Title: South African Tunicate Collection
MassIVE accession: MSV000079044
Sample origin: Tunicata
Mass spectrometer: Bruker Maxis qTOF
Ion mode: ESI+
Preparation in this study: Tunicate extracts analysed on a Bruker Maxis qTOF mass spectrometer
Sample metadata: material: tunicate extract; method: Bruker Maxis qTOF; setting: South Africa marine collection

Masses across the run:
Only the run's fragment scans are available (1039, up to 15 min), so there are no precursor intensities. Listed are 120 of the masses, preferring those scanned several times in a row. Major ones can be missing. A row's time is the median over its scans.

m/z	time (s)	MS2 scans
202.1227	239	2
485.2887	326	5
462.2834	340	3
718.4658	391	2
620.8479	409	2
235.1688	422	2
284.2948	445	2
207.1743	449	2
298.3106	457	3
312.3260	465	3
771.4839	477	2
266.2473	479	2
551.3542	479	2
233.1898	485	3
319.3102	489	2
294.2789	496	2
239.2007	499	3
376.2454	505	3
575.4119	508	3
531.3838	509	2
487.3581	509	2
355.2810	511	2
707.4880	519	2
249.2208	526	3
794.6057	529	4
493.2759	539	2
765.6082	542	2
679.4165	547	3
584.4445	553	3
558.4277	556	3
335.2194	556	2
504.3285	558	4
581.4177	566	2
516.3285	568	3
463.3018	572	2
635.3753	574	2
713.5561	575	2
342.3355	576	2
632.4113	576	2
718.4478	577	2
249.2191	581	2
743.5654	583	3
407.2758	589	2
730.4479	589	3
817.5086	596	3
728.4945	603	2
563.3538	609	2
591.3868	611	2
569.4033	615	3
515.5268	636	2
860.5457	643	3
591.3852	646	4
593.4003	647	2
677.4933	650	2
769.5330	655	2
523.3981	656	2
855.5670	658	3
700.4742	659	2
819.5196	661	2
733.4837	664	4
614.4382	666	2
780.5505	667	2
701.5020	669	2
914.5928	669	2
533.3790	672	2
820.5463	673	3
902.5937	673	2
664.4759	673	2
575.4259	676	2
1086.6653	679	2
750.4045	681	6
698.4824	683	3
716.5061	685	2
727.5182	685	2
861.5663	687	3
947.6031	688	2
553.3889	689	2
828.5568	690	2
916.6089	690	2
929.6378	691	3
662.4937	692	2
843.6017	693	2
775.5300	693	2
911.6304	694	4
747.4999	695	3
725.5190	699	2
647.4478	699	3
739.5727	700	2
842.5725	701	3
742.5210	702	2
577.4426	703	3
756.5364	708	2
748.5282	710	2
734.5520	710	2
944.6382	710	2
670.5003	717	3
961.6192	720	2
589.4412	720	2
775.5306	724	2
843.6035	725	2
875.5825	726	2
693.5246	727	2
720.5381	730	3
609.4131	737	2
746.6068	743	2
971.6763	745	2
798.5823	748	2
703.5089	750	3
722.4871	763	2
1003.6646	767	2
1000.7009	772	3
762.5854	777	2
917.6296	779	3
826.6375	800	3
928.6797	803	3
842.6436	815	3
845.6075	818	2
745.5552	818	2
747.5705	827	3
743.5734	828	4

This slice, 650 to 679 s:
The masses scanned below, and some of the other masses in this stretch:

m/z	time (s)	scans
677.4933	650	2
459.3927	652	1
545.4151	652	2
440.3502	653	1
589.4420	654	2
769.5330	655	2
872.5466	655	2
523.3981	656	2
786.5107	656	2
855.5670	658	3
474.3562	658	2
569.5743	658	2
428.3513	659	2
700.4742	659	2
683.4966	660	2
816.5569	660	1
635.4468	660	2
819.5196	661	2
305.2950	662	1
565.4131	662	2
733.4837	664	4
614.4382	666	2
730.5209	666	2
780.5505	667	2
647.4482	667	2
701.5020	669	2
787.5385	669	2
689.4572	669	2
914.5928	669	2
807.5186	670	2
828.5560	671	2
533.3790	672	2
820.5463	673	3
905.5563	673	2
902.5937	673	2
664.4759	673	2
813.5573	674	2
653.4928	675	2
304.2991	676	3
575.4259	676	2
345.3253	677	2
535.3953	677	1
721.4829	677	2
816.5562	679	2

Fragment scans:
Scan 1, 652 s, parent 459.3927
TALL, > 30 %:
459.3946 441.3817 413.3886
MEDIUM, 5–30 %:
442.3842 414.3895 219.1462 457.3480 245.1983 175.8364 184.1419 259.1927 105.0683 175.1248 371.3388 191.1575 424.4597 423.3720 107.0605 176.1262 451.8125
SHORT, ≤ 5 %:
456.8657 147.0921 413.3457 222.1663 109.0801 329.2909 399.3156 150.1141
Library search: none. Formula: undetermined. Mass differences fit H2O to 441.3817, 2 H2O to 423.3720, CH2O2 to 413.3886.

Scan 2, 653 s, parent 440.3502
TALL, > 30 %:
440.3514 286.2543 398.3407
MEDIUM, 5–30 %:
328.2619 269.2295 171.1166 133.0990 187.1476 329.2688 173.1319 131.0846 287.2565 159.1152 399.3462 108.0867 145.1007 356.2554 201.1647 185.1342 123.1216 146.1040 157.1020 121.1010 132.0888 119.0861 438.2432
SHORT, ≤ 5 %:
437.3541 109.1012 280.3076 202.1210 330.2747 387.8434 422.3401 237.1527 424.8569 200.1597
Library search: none. Formula: undetermined. Mass differences fit H2O to 422.3401, C2H2O to 398.3407. Fragments with one fitting formula: 157.1020 C12H13+, 119.0861 C9H11+, 109.1012 C8H13+.

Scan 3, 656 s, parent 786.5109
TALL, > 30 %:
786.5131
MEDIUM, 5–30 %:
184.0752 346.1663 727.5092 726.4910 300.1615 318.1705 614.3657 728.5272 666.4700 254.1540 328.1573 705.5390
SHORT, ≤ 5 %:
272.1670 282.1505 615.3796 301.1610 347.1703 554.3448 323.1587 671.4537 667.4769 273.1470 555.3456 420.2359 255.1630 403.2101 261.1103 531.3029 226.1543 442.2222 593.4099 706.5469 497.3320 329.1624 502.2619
Level 4: C45H73NO8P+.
Peaks:
  m/z 261.1103 C8H22O7P+
  m/z 272.1670 C17H22NO2+
  m/z 282.1505 C18H20NO2+
  m/z 300.1615 C18H22NO3+
  m/z 301.1610 C22H21O+
  m/z 328.1573 C19H22NO4+
  m/z 346.1663 C19H24NO5+
  m/z 555.3456 C30H52O7P+
  m/z 615.3796 C36H56O6P+ loss of C9H17NO2
  m/z 706.5469 C45H72NO5+ loss of HPO3
  m/z 726.4910 C43H69NO6P+ loss of C2H4O2
  m/z 727.5092 C44H72O6P+ loss of CHNO2
  m/z 786.5131 C45H73NO8P+ (precursor)

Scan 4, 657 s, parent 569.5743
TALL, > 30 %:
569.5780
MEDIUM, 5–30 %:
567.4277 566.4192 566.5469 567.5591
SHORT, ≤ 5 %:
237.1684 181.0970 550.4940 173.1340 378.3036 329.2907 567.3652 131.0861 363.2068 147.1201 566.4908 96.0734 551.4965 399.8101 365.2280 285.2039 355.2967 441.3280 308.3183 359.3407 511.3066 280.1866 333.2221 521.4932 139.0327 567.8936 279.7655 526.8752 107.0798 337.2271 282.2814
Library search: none. Formula: undetermined. Fragments with one fitting formula: 131.0861 C10H11+.

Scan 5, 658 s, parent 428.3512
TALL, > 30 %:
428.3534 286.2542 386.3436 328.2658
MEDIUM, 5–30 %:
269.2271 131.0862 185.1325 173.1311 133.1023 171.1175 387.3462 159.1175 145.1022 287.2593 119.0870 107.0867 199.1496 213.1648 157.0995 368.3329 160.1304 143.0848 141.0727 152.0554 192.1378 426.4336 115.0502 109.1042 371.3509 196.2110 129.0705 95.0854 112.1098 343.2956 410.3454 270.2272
Best ion formula, uncertain: C28H46NO2+.
Peaks:
  m/z 95.0854 C7H11+
  m/z 107.0867 C8H11+
  m/z 119.0870 C9H11+
  m/z 129.0705 C10H9+
  m/z 131.0862 C10H11+
  m/z 133.1023 C10H13+
  m/z 143.0848 C11H11+
  m/z 145.1022 C11H13+
  m/z 159.1175 C12H15+
  m/z 171.1175 C13H15+
  m/z 185.1325 C14H17+
  m/z 192.1378 C12H18NO+
  m/z 199.1496 C15H19+
  m/z 213.1648 C16H21+
  m/z 269.2271 C20H29+ loss of C8H17NO2
  m/z 286.2542 C20H32N+ loss of C8H14O2
  m/z 328.2658 C22H34NO+ loss of C6H12O
  m/z 368.3329 C26H42N+ loss of C2H4O2
  m/z 386.3436 C26H44NO+ loss of C2H2O
  m/z 410.3454 C28H44NO+ loss of H2O
  m/z 428.3534 C28H46NO2+ (precursor)

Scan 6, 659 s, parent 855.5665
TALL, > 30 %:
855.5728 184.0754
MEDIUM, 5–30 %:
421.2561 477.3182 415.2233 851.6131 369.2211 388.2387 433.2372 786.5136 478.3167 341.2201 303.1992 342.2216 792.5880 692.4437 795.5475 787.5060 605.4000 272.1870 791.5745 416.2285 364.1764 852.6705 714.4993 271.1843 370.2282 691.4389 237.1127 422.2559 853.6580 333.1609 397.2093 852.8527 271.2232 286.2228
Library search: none. Formula: undetermined. Mass differences fit C2H4O2 to 795.5475, C5H8 to 787.5060.

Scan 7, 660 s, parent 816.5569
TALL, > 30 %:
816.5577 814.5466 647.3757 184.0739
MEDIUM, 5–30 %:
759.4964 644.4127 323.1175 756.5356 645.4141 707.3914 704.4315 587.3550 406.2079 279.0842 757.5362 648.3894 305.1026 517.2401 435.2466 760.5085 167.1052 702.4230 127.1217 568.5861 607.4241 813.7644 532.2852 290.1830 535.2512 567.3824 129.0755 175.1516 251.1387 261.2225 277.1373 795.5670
The ion is best explained as C47H79NO8P+.
Peaks:
  m/z 184.0739 C5H15NO4P+
  m/z 261.2225 C18H29O+
  m/z 517.2401 C28H38O7P+
  m/z 532.2852 C29H43NO6P+
  m/z 567.3824 C32H56O6P+
  m/z 568.5861 C40H74N+
  m/z 647.3757 C36H56O8P+ loss of C11H23N
  m/z 704.4315 C39H63NO8P+ loss of C8H16
  m/z 756.5356 C45H75NO6P+ loss of C2H4O2
  m/z 759.4964 C44H72O8P+ loss of C3H7N
  m/z 816.5577 C47H79NO8P+ (precursor)

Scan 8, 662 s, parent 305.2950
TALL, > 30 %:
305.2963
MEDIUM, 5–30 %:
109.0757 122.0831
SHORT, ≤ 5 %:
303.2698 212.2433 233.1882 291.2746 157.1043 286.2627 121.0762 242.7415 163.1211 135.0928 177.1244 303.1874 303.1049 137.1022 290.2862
Ion C20H37N2+, likely [M+H]+ of C20H36N2; structure open.

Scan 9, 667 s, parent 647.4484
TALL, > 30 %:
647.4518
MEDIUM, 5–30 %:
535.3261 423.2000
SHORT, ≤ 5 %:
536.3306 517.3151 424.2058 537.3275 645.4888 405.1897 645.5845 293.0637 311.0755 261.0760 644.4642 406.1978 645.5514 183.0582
Best ion formula, uncertain: C36H64NaO8+.
Peaks:
  m/z 293.0637 C12H14NaO7+
  m/z 405.1897 C20H30NaO7+
  m/z 423.2000 C20H32NaO8+
  m/z 517.3151 C28H46NaO7+ loss of C8H18O
  m/z 535.3261 C28H48NaO8+ loss of C8H16
  m/z 647.4518 C36H64NaO8+ (precursor)

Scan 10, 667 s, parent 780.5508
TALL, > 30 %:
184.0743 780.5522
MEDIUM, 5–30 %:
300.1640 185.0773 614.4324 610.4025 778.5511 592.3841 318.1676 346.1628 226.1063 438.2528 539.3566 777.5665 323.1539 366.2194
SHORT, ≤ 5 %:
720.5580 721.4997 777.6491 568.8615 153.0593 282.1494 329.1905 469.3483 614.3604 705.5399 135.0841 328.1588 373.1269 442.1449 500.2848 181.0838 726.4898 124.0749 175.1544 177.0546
phosphatidylcholine; PC 36:5; C44H78NO8P; [M+H]+. Only the total of carbons and double bonds is known.
Peaks:
  m/z 184.0743 C5H15NO4P+
  m/z 226.1063 C11H16NO4+
  m/z 318.1676 C11H29NO7P+
  m/z 780.5522 C44H79NO8P+ (precursor)

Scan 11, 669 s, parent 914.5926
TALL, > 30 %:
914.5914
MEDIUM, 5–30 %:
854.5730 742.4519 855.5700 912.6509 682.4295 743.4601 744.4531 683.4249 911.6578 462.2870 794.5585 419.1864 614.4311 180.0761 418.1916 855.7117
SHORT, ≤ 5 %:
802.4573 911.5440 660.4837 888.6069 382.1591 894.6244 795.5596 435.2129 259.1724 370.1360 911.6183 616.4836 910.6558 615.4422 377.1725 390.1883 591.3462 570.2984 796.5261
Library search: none. Formula: undetermined. Mass differences fit C2H4O2 to 854.5730.

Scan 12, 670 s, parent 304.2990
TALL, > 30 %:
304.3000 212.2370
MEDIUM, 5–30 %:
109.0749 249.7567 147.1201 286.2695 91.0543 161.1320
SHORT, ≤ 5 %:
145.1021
Composition C21H38N+; not identified further. Class: Benzene and substituted derivatives.
Peaks:
  m/z 91.0543 C7H7+
  m/z 145.1021 C11H13+
  m/z 161.1320 C12H17+ loss of C9H21N
  m/z 212.2370 C14H30N+ loss of C7H8
  m/z 304.3000 C21H38N+ (precursor)

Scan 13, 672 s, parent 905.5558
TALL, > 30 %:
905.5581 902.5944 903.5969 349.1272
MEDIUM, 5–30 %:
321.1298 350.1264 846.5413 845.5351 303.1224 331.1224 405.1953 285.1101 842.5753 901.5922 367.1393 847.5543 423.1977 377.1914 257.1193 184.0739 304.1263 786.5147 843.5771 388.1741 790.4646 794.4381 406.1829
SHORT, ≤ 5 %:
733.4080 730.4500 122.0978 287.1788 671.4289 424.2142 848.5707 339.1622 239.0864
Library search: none. Formula: undetermined. Mass differences fit C2H4O2 to 845.5351. Fragments with one fitting formula: 122.0978 C8H12N+.

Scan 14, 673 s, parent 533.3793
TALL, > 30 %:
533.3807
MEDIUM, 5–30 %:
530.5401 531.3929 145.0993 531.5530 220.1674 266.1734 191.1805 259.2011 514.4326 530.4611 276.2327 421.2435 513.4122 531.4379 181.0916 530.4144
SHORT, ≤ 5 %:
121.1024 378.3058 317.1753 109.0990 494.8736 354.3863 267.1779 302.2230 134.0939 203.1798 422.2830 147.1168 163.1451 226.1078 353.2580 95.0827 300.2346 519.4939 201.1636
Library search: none. Formula: undetermined. Fragments with one fitting formula: 147.1168 C11H15+, 121.1024 C9H13+.

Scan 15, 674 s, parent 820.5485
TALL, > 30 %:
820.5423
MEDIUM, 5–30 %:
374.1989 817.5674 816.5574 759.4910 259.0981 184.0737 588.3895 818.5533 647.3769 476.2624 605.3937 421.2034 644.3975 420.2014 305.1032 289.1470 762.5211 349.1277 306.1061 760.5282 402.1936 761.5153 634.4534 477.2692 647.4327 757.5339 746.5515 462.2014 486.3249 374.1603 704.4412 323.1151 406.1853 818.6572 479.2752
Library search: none. Formula: undetermined. Mass differences fit C2H4O2 to 760.5282, C2H2O3 to 746.5515.

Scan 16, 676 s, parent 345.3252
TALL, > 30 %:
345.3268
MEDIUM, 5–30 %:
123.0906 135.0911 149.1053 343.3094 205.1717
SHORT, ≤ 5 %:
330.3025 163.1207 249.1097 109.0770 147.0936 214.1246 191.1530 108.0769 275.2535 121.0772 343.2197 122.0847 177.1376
Composition C23H41N2+; not identified further. This ion alone may not settle the call.
Peaks:
  m/z 109.0770 C6H9N2+
  m/z 121.0772 C7H9N2+
  m/z 123.0906 C7H11N2+
  m/z 135.0911 C8H11N2+
  m/z 177.1376 C11H17N2+ loss of C12H24
  m/z 205.1717 C13H21N2+ loss of C10H20
  m/z 345.3268 C23H41N2+ (precursor)

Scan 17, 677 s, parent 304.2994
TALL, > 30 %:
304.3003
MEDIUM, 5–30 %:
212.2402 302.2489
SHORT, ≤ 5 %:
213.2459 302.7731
Composition C21H38N+; not identified further.

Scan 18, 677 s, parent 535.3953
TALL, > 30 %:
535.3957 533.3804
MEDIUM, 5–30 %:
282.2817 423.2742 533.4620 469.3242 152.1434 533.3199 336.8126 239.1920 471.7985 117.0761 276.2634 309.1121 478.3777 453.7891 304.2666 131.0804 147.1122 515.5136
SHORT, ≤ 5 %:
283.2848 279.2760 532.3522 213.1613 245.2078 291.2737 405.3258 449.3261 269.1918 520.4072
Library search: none. Formula: undetermined. Fragments with one fitting formula: 152.1434 C10H18N+, 147.1122 C6H15N2O2+, 131.0804 C5H11N2O2+.

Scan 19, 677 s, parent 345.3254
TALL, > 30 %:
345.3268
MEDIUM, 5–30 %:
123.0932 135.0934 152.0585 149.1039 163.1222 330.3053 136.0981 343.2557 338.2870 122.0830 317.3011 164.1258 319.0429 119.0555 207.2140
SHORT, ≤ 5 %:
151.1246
Best ion formula, uncertain: C23H41N2+. This ion alone may not settle the call.

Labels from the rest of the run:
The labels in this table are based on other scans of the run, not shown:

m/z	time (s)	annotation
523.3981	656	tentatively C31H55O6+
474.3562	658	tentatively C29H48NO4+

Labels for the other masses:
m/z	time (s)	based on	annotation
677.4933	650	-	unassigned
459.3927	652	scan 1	unassigned
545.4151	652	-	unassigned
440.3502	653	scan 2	unassigned
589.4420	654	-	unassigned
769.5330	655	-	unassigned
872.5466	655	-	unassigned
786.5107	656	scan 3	C45H73NO8P+
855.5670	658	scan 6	unassigned
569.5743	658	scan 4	unassigned
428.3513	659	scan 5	tentatively C28H46NO2+
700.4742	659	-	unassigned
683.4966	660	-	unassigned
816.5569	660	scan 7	C47H79NO8P+
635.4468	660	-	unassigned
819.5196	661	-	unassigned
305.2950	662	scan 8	probably C20H36N2 [M+H]+
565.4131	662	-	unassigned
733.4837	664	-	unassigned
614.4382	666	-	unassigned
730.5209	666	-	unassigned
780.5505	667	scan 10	PC 36:5, C44H78NO8P [M+H]+
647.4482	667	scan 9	tentatively C36H64NaO8+
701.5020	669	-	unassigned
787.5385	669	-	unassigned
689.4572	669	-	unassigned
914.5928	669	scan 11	unassigned
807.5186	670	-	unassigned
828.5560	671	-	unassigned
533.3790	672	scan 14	unassigned
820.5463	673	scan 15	unassigned
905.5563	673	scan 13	unassigned
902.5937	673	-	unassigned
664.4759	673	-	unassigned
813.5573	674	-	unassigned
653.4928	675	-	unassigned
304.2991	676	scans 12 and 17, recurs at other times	C21H38N+ (perhaps background, or a peak's tail)
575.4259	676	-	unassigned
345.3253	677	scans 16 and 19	probably C23H41N2+
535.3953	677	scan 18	unassigned
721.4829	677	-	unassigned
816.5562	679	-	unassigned